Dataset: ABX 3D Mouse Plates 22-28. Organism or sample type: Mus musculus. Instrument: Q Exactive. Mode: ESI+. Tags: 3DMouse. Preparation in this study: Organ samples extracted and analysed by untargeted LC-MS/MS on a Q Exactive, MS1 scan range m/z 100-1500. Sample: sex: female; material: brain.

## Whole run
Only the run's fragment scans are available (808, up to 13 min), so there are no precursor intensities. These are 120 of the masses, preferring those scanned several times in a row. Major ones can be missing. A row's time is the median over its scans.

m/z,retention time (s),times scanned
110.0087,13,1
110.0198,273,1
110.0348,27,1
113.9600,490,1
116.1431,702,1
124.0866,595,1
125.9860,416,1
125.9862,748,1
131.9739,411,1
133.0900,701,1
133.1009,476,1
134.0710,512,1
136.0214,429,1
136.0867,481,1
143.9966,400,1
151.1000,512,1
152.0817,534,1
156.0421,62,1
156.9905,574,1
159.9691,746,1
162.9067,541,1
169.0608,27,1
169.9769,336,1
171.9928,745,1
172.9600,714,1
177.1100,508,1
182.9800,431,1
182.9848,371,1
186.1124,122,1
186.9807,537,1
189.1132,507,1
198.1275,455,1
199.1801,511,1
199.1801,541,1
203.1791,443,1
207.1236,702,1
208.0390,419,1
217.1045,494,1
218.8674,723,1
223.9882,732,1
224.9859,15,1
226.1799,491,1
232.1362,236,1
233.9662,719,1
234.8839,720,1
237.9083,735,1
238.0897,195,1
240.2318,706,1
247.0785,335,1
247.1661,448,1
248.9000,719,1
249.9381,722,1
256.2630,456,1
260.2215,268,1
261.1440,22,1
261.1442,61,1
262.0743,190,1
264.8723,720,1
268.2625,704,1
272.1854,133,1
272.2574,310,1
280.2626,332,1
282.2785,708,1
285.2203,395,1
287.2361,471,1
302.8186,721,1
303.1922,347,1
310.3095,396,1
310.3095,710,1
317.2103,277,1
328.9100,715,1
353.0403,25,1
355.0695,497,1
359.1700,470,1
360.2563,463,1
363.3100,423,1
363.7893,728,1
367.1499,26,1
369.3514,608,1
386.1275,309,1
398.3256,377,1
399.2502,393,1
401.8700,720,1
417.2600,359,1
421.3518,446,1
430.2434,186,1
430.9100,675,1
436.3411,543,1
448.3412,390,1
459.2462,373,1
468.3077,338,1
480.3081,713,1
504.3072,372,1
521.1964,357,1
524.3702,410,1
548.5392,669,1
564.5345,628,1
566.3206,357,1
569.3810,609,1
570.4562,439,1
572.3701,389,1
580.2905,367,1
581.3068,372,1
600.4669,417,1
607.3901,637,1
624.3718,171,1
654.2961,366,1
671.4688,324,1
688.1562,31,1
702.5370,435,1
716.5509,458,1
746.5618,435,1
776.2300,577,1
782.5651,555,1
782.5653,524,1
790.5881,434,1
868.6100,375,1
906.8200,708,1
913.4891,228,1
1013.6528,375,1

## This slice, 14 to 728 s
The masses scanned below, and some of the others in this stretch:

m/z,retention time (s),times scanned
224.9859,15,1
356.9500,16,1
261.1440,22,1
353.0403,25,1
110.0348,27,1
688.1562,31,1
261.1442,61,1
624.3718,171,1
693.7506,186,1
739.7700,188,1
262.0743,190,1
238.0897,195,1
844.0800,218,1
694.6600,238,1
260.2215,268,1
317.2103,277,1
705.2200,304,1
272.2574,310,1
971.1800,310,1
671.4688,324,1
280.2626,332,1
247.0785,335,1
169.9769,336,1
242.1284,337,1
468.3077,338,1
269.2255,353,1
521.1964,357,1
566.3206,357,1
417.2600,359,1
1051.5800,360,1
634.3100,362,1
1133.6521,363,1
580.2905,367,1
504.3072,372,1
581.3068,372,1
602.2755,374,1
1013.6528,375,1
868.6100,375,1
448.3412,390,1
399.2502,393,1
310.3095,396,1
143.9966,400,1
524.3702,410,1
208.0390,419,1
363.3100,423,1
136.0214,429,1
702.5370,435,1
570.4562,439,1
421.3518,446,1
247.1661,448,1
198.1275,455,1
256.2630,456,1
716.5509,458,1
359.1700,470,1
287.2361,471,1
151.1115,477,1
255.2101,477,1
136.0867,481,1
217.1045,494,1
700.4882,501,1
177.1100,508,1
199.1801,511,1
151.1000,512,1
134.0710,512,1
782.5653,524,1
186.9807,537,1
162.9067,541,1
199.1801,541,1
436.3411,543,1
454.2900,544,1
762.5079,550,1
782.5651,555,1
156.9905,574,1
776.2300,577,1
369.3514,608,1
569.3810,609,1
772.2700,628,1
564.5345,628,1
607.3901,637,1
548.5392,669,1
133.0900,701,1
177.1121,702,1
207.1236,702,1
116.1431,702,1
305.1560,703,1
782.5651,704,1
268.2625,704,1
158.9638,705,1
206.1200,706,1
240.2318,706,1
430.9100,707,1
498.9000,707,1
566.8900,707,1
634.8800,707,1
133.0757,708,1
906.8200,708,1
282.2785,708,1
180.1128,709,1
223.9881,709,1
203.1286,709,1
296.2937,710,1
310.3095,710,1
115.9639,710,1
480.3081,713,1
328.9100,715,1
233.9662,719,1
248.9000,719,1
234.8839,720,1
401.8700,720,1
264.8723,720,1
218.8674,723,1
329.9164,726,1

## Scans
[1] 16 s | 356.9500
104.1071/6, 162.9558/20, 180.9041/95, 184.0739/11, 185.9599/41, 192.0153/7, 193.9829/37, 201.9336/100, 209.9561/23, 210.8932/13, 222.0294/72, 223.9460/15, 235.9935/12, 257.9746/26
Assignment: Likely inorganic or metal-containing ion. Estimated probability 0.80.

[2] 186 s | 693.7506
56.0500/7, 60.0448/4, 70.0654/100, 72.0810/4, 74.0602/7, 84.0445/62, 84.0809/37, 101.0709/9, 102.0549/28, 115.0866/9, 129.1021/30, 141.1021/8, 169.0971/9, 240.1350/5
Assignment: Small ions: 129.1021 C6H13N2O+, 102.0549 C4H8NO2+, 84.0809 C5H10N+, 84.0445 C4H6NO+, 70.0654 C4H8N+. Commonly read as 84.0809 (lysine or pipecolate immonium), 84.0445 (glutamate or glutamine fragment), 70.0654 (proline immonium), though other structures fit. Formula: undetermined. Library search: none.

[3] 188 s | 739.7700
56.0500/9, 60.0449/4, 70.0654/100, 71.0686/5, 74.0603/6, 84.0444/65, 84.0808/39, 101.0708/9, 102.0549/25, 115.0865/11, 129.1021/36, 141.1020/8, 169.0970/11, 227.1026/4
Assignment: Small ions: 129.1021 C6H13N2O+, 102.0549 C4H8NO2+, 84.0808 C5H10N+, 84.0444 C4H6NO+, 70.0654 C4H8N+. Commonly read as 84.0808 (lysine or pipecolate immonium), 84.0444 (glutamate or glutamine fragment), 70.0654 (proline immonium), though other structures fit. Formula: undetermined. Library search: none.

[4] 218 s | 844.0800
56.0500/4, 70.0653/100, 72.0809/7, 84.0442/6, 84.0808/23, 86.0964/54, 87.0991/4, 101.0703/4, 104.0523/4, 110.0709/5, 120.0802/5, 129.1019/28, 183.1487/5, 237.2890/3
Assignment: Small ions: 86.0964 C5H12N+, 84.0808 C5H10N+, 84.0442 C4H6NO+, 72.0809 C4H10N+, 70.0653 C4H8N+. Commonly read as 86.0964 (leucine or isoleucine immonium), 84.0808 (lysine or pipecolate immonium), 70.0653 (proline immonium), though other structures fit. Formula: undetermined. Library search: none.

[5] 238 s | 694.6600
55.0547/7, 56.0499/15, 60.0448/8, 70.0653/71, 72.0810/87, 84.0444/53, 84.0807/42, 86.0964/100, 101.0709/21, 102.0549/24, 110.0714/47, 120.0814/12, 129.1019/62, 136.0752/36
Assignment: Small ions: 86.0964 C5H12N+, 84.0807 C5H10N+, 84.0444 C4H6NO+, 72.0810 C4H10N+, 70.0653 C4H8N+. Commonly read as 86.0964 (leucine or isoleucine immonium), 84.0807 (lysine or pipecolate immonium), 84.0444 (glutamate or glutamine fragment), though other structures fit. Formula: undetermined. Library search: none.

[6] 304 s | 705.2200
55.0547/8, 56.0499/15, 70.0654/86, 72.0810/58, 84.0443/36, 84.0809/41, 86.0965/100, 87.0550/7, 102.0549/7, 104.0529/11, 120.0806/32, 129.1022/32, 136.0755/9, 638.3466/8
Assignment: Small ions: 86.0965 C5H12N+, 84.0809 C5H10N+, 84.0443 C4H6NO+, 72.0810 C4H10N+, 70.0654 C4H8N+. Commonly read as 86.0965 (leucine or isoleucine immonium), 84.0809 (lysine or pipecolate immonium), 84.0443 (glutamate or glutamine fragment), though other structures fit. Formula: undetermined. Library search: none.

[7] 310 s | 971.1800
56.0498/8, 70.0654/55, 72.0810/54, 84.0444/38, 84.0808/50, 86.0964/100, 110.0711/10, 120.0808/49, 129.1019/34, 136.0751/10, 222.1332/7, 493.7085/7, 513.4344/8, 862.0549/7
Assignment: Small ions: 120.0808 C8H10N+, 86.0964 C5H12N+, 84.0808 C5H10N+, 72.0810 C4H10N+, 70.0654 C4H8N+. Commonly read as 120.0808 (phenylalanine immonium), 86.0964 (leucine or isoleucine immonium), 84.0808 (lysine or pipecolate immonium), though other structures fit. Formula: undetermined. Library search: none.

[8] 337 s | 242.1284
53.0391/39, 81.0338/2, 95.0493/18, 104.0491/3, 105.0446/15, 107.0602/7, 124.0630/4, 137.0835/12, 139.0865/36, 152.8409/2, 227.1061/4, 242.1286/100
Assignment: Tentatively 5-methoxy-2-methyl-4-phenyldiazenylaniline, COc1cc(N)c(C)cc1N=Nc1ccccc1 or a related isomer (C14H15N3O, [M+H]+). Estimated probability 0.51.

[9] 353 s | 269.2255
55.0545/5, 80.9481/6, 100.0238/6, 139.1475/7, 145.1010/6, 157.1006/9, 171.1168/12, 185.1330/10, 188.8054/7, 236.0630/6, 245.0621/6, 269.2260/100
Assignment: Ion formula probably C20H29+. Estimated probability 0.84.

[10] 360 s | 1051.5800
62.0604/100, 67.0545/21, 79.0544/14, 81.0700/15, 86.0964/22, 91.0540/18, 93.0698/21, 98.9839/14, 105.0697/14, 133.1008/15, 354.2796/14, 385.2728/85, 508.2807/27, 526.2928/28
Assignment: Ion formula probably C54H89N2O14P2+. Estimated probability 0.87.

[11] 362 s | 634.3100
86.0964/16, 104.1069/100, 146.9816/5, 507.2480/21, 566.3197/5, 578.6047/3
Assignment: Small ions: 104.1069 C5H14NO+, 86.0964 C5H12N+. Commonly read as 104.1069 (choline), 86.0964 (leucine or isoleucine immonium), though other structures fit. Tentative formulas, best first: C31H50NNaO9P+, score 0.19. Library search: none.

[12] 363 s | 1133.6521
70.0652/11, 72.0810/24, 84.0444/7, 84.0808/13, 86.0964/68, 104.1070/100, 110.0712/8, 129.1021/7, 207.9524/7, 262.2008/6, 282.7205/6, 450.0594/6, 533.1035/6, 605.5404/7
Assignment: Small ions: 104.1070 C5H14NO+, 86.0964 C5H12N+, 84.0808 C5H10N+, 72.0810 C4H10N+, 70.0652 C4H8N+. Commonly read as 104.1070 (choline), 86.0964 (leucine or isoleucine immonium), though other structures fit. Formula: undetermined. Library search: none.

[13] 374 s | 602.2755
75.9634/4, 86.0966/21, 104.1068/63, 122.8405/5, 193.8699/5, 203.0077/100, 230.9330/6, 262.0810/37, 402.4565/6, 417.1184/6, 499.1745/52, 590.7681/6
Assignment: Small ions: 104.1068 C5H14NO+, 86.0966 C5H12N+. Commonly read as 104.1068 (choline), 86.0966 (leucine or isoleucine immonium), though other structures fit. Formula: undetermined. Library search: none.

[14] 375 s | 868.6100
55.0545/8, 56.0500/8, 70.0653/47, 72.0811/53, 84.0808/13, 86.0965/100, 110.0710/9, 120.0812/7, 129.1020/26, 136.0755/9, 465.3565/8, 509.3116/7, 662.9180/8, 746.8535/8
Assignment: Small ions: 129.1020 C6H13N2O+, 86.0965 C5H12N+, 84.0808 C5H10N+, 72.0811 C4H10N+, 70.0653 C4H8N+. Commonly read as 86.0965 (leucine or isoleucine immonium), 70.0653 (proline immonium), though other structures fit. Formula: undetermined. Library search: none.

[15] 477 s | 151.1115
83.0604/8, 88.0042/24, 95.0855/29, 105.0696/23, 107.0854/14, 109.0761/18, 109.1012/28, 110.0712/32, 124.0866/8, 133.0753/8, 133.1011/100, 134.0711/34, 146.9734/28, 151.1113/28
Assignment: Composition C10H15O+; not identified further. Estimated probability 1.00.

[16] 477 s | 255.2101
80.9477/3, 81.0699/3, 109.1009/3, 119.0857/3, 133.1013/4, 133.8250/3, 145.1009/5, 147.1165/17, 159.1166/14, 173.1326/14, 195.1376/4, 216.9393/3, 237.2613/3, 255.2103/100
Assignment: Composition C19H27+; not identified further. Estimated probability 1.00.
Possible structures for C19H30O2 [M+H-2H2O]+ (probability): 0.15 Androsterone, CC12CCC3C(CCC4CC(O)CCC43C)C1CCC2=O | 0.09 CC12C=CCC1C1C(O)CC3CC(O)CCC3(C)C1CC2 | 0.76 other

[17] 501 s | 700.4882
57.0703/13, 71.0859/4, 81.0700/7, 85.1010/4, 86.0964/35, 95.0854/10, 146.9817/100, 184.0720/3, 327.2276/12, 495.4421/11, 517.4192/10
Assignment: [M+Na]+ of PC 28:0, C36H72NO8P. Estimated probability 0.94.

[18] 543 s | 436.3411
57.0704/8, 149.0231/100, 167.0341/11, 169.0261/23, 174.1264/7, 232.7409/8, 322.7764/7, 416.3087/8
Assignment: Ion C26H46NO4+, likely [M+NH4]+ of C26H42O4; structure open. Estimated probability 0.94. Class: Benzene and substituted derivatives.
Possible structures for C26H42O4 [M+NH4]+ (probability): 0.10 Dinonyl phthalate, CCCCCCCCCOC(=O)c1ccccc1C(=O)OCCCCCCCCC | 0.05 bis(2-ethylheptyl) benzene-1,2-dicarboxylate, CCCCCC(CC)COC(=O)c1ccccc1C(=O)OCC(CC)CCCCC | 0.05 Di(2,6-dimethyl-4-heptyl) phthalate, CC(C)CC(CC(C)C)OC(=O)c1ccccc1C(=O)OC(CC(C)C)CC(C)C | 0.04 dinonan-2-yl benzene-1,3-dicarboxylate, CCCCCCCC(C)OC(=O)c1cccc(C(=O)OC(C)CCCCCCC)c1 | 0.76 other

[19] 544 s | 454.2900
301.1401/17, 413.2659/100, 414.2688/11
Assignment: Tentative formulas, best first: C21H45NO7P+, score 0.09. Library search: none.

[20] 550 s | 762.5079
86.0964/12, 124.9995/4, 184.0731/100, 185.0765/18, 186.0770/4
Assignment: The ion is best explained as C43H73NO8P+.

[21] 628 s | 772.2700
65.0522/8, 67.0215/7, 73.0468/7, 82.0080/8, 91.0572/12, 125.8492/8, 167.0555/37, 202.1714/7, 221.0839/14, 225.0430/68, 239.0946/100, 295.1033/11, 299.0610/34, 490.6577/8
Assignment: Likely siloxane background ion. Estimated probability 0.95.

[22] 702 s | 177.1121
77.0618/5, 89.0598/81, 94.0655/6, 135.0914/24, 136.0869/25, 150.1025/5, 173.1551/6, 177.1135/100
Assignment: Composition C8H17O4+; not identified further. This scan alone may not settle the call. Estimated probability 0.90.

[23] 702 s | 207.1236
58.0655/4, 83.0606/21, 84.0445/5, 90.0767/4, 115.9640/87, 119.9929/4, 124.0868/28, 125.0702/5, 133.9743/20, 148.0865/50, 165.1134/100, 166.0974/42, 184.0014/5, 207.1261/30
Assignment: Composition C10H15N4O+; not identified further. Estimated probability 0.95.

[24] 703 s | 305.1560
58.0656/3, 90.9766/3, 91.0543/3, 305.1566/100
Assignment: Composition C12H26NaO7+; not identified further. This ion alone may not settle the call.

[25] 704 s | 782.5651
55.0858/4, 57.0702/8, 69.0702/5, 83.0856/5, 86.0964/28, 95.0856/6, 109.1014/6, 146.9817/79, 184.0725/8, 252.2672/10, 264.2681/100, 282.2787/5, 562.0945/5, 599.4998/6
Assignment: Ion formula probably C42H82NNaO8P+. Estimated probability 0.88. Class: Glycerophospholipids. This scan alone may not settle the call.

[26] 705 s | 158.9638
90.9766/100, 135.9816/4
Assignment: Likely salt cluster ion. Estimated probability 0.80.

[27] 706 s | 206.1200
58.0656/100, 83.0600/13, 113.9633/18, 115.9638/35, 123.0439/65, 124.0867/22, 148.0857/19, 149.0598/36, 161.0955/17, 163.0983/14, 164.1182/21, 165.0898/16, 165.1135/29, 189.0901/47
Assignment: Small ions: 58.0656 C3H8N+. Formula: undetermined. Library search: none.

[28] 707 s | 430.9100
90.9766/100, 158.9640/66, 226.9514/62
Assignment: Likely salt cluster ion. Estimated probability 0.80.

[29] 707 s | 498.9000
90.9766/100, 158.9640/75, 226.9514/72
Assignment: Likely salt cluster ion. Estimated probability 0.96.

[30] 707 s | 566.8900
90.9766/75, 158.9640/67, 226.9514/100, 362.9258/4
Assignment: Likely salt cluster ion. Estimated probability 0.80.

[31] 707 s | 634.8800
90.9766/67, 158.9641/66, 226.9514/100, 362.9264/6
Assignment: Likely salt cluster ion. Estimated probability 0.80.

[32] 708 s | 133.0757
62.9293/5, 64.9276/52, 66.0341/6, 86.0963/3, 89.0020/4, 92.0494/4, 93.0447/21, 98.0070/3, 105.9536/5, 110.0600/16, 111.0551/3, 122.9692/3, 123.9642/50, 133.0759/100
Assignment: Ion formula probably C8H9N2+. The call may need more than this one scan.

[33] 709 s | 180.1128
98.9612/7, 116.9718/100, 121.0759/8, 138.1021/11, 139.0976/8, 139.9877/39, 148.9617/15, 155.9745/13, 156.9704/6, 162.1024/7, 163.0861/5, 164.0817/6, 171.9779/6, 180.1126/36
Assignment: Precursor loses C2H2O to 138.1021. Composition C9H14N3O+; not identified further. This scan alone may not settle the call. Much of the strong signal is not assigned to this ion.

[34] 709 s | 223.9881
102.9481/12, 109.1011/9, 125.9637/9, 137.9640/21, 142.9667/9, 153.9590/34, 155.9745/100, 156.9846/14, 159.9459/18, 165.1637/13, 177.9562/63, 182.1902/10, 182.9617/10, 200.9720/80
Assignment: Likely inorganic or metal-containing ion. Estimated probability 0.80.

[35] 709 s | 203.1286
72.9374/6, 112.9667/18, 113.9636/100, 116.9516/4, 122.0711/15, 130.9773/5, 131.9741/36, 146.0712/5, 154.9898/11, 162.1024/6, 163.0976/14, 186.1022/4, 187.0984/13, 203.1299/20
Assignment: Ion formula probably C11H15N4+. This scan alone may not settle the call. Much of the strong signal is not assigned to this ion.

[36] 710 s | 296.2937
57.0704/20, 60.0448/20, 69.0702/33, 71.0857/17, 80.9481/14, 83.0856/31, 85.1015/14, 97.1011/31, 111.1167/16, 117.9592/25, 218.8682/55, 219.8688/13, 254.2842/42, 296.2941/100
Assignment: Precursor loses C2H2O to 254.2842. Composition C19H38NO+; not identified further. This scan alone may not settle the call. Estimated probability 0.95.

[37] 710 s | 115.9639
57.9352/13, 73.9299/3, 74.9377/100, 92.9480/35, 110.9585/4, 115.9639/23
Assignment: Likely inorganic or metal-containing ion. Estimated probability 0.80.

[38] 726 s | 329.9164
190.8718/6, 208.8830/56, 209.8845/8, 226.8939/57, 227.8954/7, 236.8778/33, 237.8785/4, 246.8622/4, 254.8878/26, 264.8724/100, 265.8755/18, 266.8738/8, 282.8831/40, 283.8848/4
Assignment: Likely inorganic or metal-containing ion. Estimated probability 0.80.

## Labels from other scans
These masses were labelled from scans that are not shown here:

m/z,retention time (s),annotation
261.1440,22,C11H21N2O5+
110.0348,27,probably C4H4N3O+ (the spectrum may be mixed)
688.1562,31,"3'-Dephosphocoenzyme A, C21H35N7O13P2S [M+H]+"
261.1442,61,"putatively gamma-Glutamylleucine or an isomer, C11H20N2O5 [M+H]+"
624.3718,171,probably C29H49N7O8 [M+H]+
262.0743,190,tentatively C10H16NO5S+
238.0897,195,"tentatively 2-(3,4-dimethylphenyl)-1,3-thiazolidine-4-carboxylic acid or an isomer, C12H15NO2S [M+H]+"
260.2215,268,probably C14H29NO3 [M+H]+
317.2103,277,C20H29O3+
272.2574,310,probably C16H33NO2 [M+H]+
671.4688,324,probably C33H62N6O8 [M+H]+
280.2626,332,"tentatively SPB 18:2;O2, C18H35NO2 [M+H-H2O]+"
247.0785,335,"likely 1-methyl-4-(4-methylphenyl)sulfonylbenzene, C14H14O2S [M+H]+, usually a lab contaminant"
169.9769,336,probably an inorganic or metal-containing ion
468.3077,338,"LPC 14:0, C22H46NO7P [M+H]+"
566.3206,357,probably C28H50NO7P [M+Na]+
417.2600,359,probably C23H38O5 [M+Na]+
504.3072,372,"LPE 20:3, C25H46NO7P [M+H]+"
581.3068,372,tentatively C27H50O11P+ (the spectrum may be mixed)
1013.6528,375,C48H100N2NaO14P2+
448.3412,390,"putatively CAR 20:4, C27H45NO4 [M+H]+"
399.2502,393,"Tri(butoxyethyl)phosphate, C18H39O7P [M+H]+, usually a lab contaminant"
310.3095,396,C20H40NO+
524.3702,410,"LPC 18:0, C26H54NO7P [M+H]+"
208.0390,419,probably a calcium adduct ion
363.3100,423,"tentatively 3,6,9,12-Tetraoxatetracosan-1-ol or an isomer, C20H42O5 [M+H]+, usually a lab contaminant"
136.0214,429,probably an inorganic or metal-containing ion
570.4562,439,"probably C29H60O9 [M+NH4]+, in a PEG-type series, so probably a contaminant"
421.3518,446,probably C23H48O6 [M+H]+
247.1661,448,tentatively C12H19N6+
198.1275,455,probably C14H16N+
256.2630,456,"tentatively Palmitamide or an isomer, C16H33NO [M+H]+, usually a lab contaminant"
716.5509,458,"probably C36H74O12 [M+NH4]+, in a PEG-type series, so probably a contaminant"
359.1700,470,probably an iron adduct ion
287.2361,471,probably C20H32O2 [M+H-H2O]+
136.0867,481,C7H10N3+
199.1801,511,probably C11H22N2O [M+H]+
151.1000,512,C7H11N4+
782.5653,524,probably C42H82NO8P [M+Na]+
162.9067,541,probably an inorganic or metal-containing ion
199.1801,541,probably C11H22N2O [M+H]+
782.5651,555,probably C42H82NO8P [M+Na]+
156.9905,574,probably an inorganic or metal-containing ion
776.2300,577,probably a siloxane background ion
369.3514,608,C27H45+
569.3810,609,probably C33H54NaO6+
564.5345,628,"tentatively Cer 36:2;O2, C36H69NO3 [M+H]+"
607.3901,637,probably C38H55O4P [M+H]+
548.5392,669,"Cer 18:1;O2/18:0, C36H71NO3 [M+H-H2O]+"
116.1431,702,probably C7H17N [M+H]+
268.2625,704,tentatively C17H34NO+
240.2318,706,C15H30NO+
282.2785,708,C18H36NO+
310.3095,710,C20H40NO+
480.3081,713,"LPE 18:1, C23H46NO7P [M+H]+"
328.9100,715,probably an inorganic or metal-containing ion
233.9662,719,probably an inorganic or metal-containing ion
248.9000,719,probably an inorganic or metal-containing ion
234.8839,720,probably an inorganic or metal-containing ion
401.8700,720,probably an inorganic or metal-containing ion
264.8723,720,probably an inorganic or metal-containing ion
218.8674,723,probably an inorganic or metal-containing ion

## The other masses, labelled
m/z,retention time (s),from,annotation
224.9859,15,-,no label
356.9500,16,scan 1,probably an inorganic or metal-containing ion
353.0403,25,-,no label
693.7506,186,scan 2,no label
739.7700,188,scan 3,no label
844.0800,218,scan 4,no label
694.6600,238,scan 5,no label
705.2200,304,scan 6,no label
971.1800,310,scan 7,no label
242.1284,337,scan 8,"tentatively 5-methoxy-2-methyl-4-phenyldiazenylaniline or an isomer, C14H15N3O [M+H]+"
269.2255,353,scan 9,tentatively C20H29+
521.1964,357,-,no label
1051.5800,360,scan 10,tentatively C54H89N2O14P2+
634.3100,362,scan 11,no label
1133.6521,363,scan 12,no label
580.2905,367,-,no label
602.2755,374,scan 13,no label
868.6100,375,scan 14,no label
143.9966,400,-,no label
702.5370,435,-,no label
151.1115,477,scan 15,C10H15O+
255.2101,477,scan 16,C19H27+
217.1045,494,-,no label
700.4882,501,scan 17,"PC 28:0, C36H72NO8P [M+Na]+"
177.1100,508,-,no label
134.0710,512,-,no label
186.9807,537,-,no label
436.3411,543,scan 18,probably C26H42O4 [M+NH4]+
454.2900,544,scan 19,no label
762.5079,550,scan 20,C43H73NO8P+
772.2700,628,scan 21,probably a siloxane background ion
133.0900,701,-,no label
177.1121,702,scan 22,probably C8H17O4+
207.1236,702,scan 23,C10H15N4O+
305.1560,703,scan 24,probably C12H26NaO7+
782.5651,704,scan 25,tentatively C42H82NNaO8P+
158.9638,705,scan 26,probably a salt cluster ion
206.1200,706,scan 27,no label
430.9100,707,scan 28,probably a salt cluster ion
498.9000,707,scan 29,probably a salt cluster ion
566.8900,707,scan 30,probably a salt cluster ion
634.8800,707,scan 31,probably a salt cluster ion
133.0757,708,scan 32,tentatively C8H9N2+
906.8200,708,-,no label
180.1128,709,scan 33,probably C9H14N3O+ (the spectrum may be mixed)
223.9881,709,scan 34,probably an inorganic or metal-containing ion
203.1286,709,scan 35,tentatively C11H15N4+ (the spectrum may be mixed)
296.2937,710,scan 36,probably C19H38NO+
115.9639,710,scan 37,probably an inorganic or metal-containing ion
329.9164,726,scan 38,probably an inorganic or metal-containing ion